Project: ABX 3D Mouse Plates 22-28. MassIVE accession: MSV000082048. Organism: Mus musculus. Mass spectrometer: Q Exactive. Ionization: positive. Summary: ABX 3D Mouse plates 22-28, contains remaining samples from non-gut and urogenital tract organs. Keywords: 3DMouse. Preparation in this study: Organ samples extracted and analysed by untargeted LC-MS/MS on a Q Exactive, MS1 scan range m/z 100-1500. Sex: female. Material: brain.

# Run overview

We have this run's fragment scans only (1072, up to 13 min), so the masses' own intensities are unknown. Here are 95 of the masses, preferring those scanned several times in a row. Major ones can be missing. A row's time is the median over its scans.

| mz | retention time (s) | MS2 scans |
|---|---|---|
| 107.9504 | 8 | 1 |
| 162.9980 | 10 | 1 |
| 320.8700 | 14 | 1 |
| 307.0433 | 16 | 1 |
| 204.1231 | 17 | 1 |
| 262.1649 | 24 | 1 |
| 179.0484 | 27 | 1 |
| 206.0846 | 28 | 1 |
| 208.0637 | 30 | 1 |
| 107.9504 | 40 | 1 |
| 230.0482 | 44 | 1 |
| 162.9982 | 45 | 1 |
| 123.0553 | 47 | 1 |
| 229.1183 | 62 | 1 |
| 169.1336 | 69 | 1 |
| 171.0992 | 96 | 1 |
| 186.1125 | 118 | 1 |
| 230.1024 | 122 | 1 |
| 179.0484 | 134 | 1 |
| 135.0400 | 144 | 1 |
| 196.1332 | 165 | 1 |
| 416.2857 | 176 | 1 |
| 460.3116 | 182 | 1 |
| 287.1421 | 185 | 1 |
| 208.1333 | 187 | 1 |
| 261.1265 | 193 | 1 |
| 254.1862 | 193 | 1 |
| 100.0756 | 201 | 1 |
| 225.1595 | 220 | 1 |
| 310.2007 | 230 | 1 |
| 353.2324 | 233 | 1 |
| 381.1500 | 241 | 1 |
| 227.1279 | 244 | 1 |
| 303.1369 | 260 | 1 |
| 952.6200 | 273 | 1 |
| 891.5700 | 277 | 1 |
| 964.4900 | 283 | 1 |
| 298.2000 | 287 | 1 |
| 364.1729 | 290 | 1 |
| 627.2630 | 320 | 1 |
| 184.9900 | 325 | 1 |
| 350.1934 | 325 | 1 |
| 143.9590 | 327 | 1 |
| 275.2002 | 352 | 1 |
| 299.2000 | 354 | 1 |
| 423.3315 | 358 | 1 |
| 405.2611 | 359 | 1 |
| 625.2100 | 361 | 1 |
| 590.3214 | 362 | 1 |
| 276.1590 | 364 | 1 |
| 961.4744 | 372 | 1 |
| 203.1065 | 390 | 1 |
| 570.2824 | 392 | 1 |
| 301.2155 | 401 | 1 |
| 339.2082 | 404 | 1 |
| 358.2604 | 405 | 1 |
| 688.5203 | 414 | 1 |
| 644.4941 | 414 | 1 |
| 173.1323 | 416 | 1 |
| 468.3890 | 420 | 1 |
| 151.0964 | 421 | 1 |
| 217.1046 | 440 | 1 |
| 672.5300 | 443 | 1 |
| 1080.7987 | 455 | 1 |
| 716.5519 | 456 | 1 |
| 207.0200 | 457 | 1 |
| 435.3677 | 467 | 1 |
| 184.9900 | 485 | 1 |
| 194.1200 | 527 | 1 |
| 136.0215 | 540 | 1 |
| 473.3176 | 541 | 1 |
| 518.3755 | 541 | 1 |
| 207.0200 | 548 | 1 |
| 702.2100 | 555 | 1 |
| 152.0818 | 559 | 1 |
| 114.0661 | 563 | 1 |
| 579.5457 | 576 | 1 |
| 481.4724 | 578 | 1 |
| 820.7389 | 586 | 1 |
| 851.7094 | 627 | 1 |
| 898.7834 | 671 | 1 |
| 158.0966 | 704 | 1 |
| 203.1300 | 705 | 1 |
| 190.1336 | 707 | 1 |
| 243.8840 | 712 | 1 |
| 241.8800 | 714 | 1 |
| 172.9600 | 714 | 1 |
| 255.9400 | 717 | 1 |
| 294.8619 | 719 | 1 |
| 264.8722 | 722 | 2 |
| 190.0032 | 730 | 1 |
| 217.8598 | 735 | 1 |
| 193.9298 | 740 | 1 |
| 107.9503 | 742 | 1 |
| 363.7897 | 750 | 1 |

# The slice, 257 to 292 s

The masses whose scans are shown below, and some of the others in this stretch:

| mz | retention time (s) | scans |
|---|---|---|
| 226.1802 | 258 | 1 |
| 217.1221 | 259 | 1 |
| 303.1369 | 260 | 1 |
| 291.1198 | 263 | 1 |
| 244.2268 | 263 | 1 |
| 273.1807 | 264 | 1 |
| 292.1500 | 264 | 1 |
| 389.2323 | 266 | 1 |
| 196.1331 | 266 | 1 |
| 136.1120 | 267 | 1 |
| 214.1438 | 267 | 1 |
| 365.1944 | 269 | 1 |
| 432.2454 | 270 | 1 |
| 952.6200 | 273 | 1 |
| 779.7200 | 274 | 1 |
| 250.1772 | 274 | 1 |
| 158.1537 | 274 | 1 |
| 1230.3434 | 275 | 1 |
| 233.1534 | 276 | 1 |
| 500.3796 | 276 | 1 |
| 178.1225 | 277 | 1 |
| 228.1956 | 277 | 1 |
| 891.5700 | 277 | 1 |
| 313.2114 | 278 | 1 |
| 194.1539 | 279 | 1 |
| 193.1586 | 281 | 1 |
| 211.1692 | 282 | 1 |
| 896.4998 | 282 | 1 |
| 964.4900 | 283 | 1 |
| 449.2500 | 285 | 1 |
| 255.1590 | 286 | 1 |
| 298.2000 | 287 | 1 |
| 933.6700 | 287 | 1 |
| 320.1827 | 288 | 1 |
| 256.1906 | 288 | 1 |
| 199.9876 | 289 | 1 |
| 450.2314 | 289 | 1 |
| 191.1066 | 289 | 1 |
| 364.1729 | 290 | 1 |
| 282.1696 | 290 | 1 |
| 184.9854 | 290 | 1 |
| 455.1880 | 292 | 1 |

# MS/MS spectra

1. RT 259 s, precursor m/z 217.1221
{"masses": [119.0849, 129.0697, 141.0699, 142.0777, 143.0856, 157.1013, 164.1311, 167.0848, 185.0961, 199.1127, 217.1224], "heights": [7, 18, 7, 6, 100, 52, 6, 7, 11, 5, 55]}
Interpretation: Composition C14H17O2+; not identified further. Estimated probability 1.00.
Peaks: m/z 217.1224 C14H17O2+ precursor; m/z 199.1127 C14H15O+ loss of H2O; m/z 185.0961 C13H13O+ loss of CH4O; m/z 167.0848 C13H11+; m/z 157.1013 C12H13+ loss of C2H4O2; m/z 143.0856 C11H11+ loss of C3H6O2; m/z 141.0699 C11H9+ loss of C3H8O2; m/z 129.0697 C10H9+ loss of C4H8O2; m/z 119.0849 C9H11+ loss of C5H6O2

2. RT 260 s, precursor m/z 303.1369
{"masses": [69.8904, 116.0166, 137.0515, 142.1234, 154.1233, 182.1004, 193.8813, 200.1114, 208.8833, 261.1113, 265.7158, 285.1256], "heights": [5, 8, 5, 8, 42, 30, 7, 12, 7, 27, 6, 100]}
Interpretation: Neutral losses: H2O to 285.1256. Candidate ion formulas, none certain: C13H23N2O4S+ 0.80. The first would be C13H22N2O4S as [M+H]+. Assuming C13H23N2O4S+: peaks explained: 285.1256 C13H21N2O3S+, 182.1004 C10H16NS+, 154.1233 C9H16NO+, 142.1234 C8H16NO+, 116.0166 C4H6NOS+.

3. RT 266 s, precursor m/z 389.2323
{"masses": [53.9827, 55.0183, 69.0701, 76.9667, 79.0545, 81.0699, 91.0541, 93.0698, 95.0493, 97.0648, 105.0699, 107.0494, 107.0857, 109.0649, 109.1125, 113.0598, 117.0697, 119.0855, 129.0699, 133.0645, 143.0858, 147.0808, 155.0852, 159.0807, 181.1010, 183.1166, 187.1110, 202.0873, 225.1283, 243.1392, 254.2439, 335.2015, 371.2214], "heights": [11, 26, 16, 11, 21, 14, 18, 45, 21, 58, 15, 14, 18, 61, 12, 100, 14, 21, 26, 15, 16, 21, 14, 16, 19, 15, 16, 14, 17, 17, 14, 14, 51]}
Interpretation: Composition C23H33O5+; not identified further. Estimated probability 0.98.
Peaks: m/z 371.2214 C23H31O4+ loss of H2O; m/z 335.2015 C23H27O2+ loss of 3 H2O; m/z 225.1283 C16H17O+ loss of C7H16O4; m/z 187.1110 C13H15O+; m/z 183.1166 C14H15+; m/z 181.1010 C14H13+; m/z 159.0807 C11H11O+; m/z 155.0852 C12H11+; m/z 147.0808 C10H11O+; m/z 143.0858 C11H11+; m/z 133.0645 C9H9O+; m/z 129.0699 C10H9+; m/z 119.0855 C9H11+; m/z 117.0697 C9H9+; m/z 113.0598 C6H9O2+; m/z 109.0649 C7H9O+; m/z 107.0857 C8H11+; m/z 107.0494 C7H7O+; m/z 105.0699 C8H9+; m/z 97.0648 C6H9O+; m/z 95.0493 C6H7O+; m/z 93.0698 C7H9+; m/z 91.0541 C7H7+; m/z 81.0699 C6H9+; m/z 79.0545 C6H7+; m/z 69.0701 C5H9+; m/z 55.0183 C3H3O+

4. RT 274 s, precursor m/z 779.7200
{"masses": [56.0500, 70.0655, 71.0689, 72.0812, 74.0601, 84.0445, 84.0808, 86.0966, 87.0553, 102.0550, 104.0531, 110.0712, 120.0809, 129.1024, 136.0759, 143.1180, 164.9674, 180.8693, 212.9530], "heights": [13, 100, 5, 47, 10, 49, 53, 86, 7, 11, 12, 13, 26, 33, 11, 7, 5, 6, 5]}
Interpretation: Fragments with one fitting formula: 143.1180 C7H15N2O+, 136.0759 C8H10NO+, 129.1024 C6H13N2O+, 120.0809 C8H10N+, 110.0712 C5H8N3+, 102.0550 C4H8NO2+, 87.0553 C3H7N2O+, 86.0966 C5H12N+, 84.0808 C5H10N+, 84.0445 C4H6NO+, 74.0601 C3H8NO+, 72.0812 C4H10N+, 70.0655 C4H8N+, 56.0500 C3H6N+.

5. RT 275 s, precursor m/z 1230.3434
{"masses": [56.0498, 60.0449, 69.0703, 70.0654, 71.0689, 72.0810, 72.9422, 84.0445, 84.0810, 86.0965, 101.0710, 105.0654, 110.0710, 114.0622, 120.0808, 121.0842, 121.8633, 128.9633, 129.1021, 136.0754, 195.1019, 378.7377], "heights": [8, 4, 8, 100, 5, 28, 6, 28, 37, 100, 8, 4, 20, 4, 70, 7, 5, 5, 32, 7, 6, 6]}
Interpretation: Fragments with one fitting formula: 136.0754 C8H10NO+, 129.1021 C6H13N2O+, 120.0808 C8H10N+, 110.0710 C5H8N3+, 101.0710 C4H9N2O+, 86.0965 C5H12N+, 84.0810 C5H10N+, 84.0445 C4H6NO+, 72.0810 C4H10N+, 70.0654 C4H8N+, 69.0703 C5H9+, 56.0498 C3H6N+.

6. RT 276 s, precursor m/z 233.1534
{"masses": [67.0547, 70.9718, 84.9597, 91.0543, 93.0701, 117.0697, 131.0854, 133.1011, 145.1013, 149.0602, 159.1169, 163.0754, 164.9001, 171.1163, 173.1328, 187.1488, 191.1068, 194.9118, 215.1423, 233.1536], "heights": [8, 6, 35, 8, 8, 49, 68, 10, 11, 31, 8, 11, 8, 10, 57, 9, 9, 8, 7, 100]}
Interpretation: Composition C15H21O2+; not identified further. Estimated probability 0.99.
Peaks: m/z 233.1536 C15H21O2+ precursor; m/z 215.1423 C15H19O+ loss of H2O; m/z 191.1068 C12H15O2+ loss of C3H6; m/z 187.1488 C14H19+ loss of CH2O2; m/z 173.1328 C13H17+ loss of C2H4O2; m/z 171.1163 C13H15+ loss of C2H6O2; m/z 163.0754 C10H11O2+ loss of C5H10; m/z 159.1169 C12H15+ loss of C3H6O2; m/z 149.0602 C9H9O2+ loss of C6H12; m/z 145.1013 C11H13+ loss of C4H8O2; m/z 133.1011 C10H13+ loss of C5H8O2; m/z 131.0854 C10H11+ loss of C5H10O2; m/z 117.0697 C9H9+ loss of C6H12O2; m/z 93.0701 C7H9+ loss of C8H12O2; m/z 91.0543 C7H7+ loss of C8H14O2; m/z 67.0547 C5H7+ loss of C10H14O2

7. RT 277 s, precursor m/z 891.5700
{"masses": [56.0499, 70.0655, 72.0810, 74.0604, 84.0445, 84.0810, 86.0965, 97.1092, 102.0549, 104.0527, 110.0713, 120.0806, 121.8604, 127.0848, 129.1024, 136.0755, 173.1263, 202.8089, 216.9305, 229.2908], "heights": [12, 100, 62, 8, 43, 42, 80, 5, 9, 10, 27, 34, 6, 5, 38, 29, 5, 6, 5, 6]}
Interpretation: Fragments with one fitting formula: 136.0755 C8H10NO+, 129.1024 C6H13N2O+, 120.0806 C8H10N+, 110.0713 C5H8N3+, 102.0549 C4H8NO2+, 86.0965 C5H12N+, 84.0810 C5H10N+, 84.0445 C4H6NO+, 74.0604 C3H8NO+, 72.0810 C4H10N+, 70.0655 C4H8N+, 56.0499 C3H6N+.

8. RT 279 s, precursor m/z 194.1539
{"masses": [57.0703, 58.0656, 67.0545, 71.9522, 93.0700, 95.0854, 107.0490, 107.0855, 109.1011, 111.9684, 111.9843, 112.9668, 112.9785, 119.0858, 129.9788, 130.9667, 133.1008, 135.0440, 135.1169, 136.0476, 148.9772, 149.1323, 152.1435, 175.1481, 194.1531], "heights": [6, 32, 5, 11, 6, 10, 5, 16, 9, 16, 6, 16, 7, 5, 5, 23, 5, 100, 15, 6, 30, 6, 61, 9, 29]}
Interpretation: C12H20NO+; most likely C12H19NO as [M+H]+. No structure assigned.

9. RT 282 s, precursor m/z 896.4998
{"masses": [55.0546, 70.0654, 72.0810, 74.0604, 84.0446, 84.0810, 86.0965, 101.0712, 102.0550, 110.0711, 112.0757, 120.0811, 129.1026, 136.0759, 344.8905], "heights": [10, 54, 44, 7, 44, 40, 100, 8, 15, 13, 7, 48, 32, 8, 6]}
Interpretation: Fragments with one fitting formula: 136.0759 C8H10NO+, 129.1026 C6H13N2O+, 120.0811 C8H10N+, 112.0757 C6H10NO+, 110.0711 C5H8N3+, 102.0550 C4H8NO2+, 101.0712 C4H9N2O+, 86.0965 C5H12N+, 84.0810 C5H10N+, 84.0446 C4H6NO+, 74.0604 C3H8NO+, 72.0810 C4H10N+, 70.0654 C4H8N+, 55.0546 C4H7+.

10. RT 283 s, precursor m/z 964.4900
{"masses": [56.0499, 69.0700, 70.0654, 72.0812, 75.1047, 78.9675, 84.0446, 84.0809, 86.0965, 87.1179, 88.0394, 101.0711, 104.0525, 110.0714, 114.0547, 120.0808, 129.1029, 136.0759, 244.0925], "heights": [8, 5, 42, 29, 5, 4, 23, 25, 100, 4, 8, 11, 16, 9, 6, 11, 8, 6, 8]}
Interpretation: Fragments with one fitting formula: 136.0759 C8H10NO+, 129.1029 C6H13N2O+, 120.0808 C8H10N+, 114.0547 C5H8NO2+, 110.0714 C5H8N3+, 101.0711 C4H9N2O+, 88.0394 C3H6NO2+, 86.0965 C5H12N+, 84.0809 C5H10N+, 84.0446 C4H6NO+, 72.0812 C4H10N+, 70.0654 C4H8N+, 56.0499 C3H6N+.

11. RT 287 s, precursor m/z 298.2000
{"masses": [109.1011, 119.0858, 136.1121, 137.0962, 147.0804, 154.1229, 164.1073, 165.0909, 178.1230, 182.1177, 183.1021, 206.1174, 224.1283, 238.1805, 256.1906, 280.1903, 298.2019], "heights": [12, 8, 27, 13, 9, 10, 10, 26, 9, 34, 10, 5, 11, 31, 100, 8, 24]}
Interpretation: Ion formula probably C16H28NO4+. Estimated probability 0.81.
Peaks: m/z 298.2019 C16H28NO4+ precursor; m/z 280.1903 C16H26NO3+ loss of H2O; m/z 256.1906 C14H26NO3+ loss of C2H2O; m/z 238.1805 C14H24NO2+ loss of C2H4O2; m/z 224.1283 C12H18NO3+ loss of C4H10O; m/z 183.1021 C10H15O3+ loss of C6H13NO; m/z 182.1177 C10H16NO2+ loss of C6H12O2; m/z 178.1230 C11H16NO+ loss of C5H12O3; m/z 165.0909 C10H13O2+ loss of C6H15NO2; m/z 164.1073 C10H14NO+ loss of C6H14O3; m/z 154.1229 C9H16NO+ loss of C7H12O3; m/z 147.0804 C10H11O+; m/z 137.0962 C9H13O+ loss of C7H15NO3; m/z 136.1121 C9H14N+ loss of C7H14O4; m/z 119.0858 C9H11+ loss of C7H17NO4; m/z 109.1011 C8H13+ loss of C8H15NO4

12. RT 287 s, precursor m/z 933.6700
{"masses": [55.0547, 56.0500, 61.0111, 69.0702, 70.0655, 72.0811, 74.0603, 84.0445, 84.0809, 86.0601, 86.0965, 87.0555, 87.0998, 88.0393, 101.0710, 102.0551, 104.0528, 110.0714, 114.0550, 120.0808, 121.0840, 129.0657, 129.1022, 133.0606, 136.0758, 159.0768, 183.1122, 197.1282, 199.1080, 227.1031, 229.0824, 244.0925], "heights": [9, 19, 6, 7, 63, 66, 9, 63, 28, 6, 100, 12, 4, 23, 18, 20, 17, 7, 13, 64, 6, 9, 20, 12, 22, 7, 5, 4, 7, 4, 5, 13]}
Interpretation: Fragments with one fitting formula: 159.0768 C6H11N2O3+, 136.0758 C8H10NO+, 129.1022 C6H13N2O+, 129.0657 C5H9N2O2+, 120.0808 C8H10N+, 114.0550 C5H8NO2+, 110.0714 C5H8N3+, 102.0551 C4H8NO2+, 101.0710 C4H9N2O+, 88.0393 C3H6NO2+, 87.0555 C3H7N2O+, 86.0965 C5H12N+, 86.0601 C4H8NO+, 84.0809 C5H10N+, 84.0445 C4H6NO+, 74.0603 C3H8NO+, 72.0811 C4H10N+, 70.0655 C4H8N+, 69.0702 C5H9+, 56.0500 C3H6N+, 55.0547 C4H7+.

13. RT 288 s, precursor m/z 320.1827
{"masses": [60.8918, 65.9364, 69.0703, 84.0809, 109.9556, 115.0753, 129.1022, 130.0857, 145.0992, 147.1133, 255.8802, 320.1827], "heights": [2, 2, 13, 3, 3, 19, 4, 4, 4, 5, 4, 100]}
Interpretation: Ion formula probably C16H27NNaO4+. Estimated probability 0.62.
Ranked candidates for C16H27NO4 [M+Na]+: 3-oxo-C12 homoserine lactone, CCCCCCCCCC(=O)CC(=O)NC1CCOC1=O, p=0.13; other, p=0.87
Peaks: m/z 320.1827 C16H27NNaO4+ precursor; m/z 130.0857 C6H12NO2+ loss of C10H15NaO2; m/z 115.0753 C6H11O2+; m/z 84.0809 C5H10N+; m/z 69.0703 C5H9+

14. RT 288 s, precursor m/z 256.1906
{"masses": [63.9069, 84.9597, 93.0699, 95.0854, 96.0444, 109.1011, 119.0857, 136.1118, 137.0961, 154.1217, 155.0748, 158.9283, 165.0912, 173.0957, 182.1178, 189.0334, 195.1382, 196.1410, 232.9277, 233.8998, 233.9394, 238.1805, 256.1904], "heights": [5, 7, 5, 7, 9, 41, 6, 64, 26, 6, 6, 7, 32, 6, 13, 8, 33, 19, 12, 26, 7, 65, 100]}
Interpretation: C14H26NO3+; most likely C14H25NO3 as [M+H]+. No structure assigned. Estimated probability 0.81.
Ranked candidates for C14H25NO3 [M+H]+: CC(C)(C)NC(=O)C1CCC(C)(C(=O)O)C1(C)C, p=0.11; other, p=0.89
Peaks: m/z 256.1904 C14H26NO3+ precursor; m/z 238.1805 C14H24NO2+ loss of H2O; m/z 195.1382 C12H19O2+ loss of C2H7NO; m/z 182.1178 C10H16NO2+ loss of C4H10O; m/z 154.1217 C9H16NO+ loss of C5H10O2; m/z 137.0961 C9H13O+ loss of C5H13NO2; m/z 136.1118 C9H14N+ loss of C5H12O3; m/z 119.0857 C9H11+; m/z 109.1011 C8H13+ loss of C6H13NO3; m/z 96.0444 C5H6NO+ loss of C9H20O2; m/z 95.0854 C7H11+ loss of C7H15NO3; m/z 93.0699 C7H9+ loss of C7H17NO3

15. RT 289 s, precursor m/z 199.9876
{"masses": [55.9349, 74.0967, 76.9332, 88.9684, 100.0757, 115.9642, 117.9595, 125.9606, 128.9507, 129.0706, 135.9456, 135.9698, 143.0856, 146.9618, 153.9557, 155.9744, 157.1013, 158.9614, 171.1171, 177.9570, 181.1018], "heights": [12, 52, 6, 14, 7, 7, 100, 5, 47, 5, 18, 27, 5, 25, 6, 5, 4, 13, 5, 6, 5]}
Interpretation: Reads as inorganic or metal-containing ion. Estimated probability 0.80.

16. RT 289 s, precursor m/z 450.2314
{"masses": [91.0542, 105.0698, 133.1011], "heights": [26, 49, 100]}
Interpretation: Ion formula probably C20H36NO10+. Another ion of the same compound would help confirm this. Estimated probability 0.59.
Peaks: m/z 133.1011 C10H13+; m/z 105.0698 C8H9+; m/z 91.0542 C7H7+

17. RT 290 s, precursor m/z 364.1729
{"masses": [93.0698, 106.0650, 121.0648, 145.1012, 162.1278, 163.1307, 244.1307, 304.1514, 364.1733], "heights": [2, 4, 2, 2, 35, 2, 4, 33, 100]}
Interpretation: Ion formula probably C17H27NNaO6+. Estimated probability 0.71.
Peaks: m/z 364.1733 C17H27NNaO6+ precursor; m/z 304.1514 C15H23NNaO4+ loss of C2H4O2; m/z 244.1307 C13H19NNaO2+ loss of C4H8O4; m/z 162.1278 C11H16N+; m/z 145.1012 C11H13+; m/z 121.0648 C8H9O+; m/z 106.0650 C7H8N+; m/z 93.0698 C7H9+

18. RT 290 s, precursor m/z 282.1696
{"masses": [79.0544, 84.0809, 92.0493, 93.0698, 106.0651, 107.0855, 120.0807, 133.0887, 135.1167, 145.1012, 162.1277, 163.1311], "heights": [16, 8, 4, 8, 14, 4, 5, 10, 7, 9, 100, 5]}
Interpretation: C15H24NO4+; most likely C15H23NO4 as [M+H]+. No structure assigned. Estimated probability 0.86. Class: Carboxylic acids and derivatives.
Peaks: m/z 162.1277 C11H16N+ loss of C4H8O4; m/z 145.1012 C11H13+ loss of C4H11NO4; m/z 135.1167 C10H15+ loss of C5H9NO4; m/z 120.0807 C8H10N+ loss of C7H14O4; m/z 107.0855 C8H11+ loss of C7H13NO4; m/z 106.0651 C7H8N+ loss of C8H16O4; m/z 93.0698 C7H9+ loss of C8H15NO4; m/z 92.0493 C6H6N+ loss of C9H18O4; m/z 84.0809 C5H10N+ loss of C10H14O4; m/z 79.0544 C6H7+

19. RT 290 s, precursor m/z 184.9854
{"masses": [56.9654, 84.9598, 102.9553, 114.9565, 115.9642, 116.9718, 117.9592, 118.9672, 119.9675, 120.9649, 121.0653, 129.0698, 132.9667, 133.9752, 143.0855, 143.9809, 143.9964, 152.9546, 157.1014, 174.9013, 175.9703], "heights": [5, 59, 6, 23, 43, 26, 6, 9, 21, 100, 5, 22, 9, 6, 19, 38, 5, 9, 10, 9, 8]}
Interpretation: Reads as inorganic or metal-containing ion. Estimated probability 0.80.

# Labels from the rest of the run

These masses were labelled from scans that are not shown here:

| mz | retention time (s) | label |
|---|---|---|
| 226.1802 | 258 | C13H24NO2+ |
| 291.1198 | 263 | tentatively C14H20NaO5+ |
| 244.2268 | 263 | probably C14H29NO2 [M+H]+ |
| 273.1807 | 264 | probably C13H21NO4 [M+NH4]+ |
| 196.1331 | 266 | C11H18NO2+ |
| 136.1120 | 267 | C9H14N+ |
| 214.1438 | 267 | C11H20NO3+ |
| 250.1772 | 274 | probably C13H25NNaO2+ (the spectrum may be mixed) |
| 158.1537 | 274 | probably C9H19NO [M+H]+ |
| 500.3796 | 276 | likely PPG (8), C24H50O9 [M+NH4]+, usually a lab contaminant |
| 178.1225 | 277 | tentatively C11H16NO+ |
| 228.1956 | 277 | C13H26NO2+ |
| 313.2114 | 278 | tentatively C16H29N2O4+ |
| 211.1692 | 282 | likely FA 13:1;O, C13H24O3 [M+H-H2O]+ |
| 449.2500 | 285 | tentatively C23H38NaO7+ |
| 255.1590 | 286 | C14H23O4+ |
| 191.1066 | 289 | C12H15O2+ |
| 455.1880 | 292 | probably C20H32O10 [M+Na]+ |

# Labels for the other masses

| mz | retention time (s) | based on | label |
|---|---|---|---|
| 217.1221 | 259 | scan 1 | C14H17O2+ |
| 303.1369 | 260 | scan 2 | not assigned |
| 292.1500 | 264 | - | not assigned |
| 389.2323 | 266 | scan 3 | C23H33O5+ |
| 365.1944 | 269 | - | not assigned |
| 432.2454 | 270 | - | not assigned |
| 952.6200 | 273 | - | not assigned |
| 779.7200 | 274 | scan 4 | not assigned |
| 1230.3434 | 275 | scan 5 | not assigned |
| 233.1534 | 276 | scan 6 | C15H21O2+ |
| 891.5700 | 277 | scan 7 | not assigned |
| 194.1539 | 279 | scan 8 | probably C12H19NO [M+H]+ |
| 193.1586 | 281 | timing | probably [M+H-2H2O]+ of the molecule that gives 211.1692 (likely FA 13:1;O) |
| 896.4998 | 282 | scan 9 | not assigned |
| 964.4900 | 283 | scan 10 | not assigned |
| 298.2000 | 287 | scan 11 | tentatively C16H28NO4+ |
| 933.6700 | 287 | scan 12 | not assigned |
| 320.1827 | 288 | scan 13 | tentatively C16H27NNaO4+ |
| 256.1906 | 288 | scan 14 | probably C14H25NO3 [M+H]+ |
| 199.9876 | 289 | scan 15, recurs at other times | probably an inorganic or metal-containing ion (perhaps background, or a peak's tail) |
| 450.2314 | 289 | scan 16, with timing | probably [M+NH4]+ of the molecule that gives 455.1880 (C20H32O10) |
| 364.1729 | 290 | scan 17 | tentatively C17H27NNaO6+ |
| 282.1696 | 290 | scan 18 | probably C15H23NO4 [M+H]+ |
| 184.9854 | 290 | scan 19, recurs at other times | probably an inorganic or metal-containing ion (perhaps background, or a peak's tail) |

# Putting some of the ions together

- At 282 s, 2 masses probably come from one molecule, likely FA 13:1;O (C13H24O3): 211.1692 [M+H-H2O]+ and 193.1586 [M+H-2H2O]+.
- At 292 s, 2 masses probably come from one molecule, C20H32O10: 455.1880 [M+Na]+ and 450.2314 [M+NH4]+.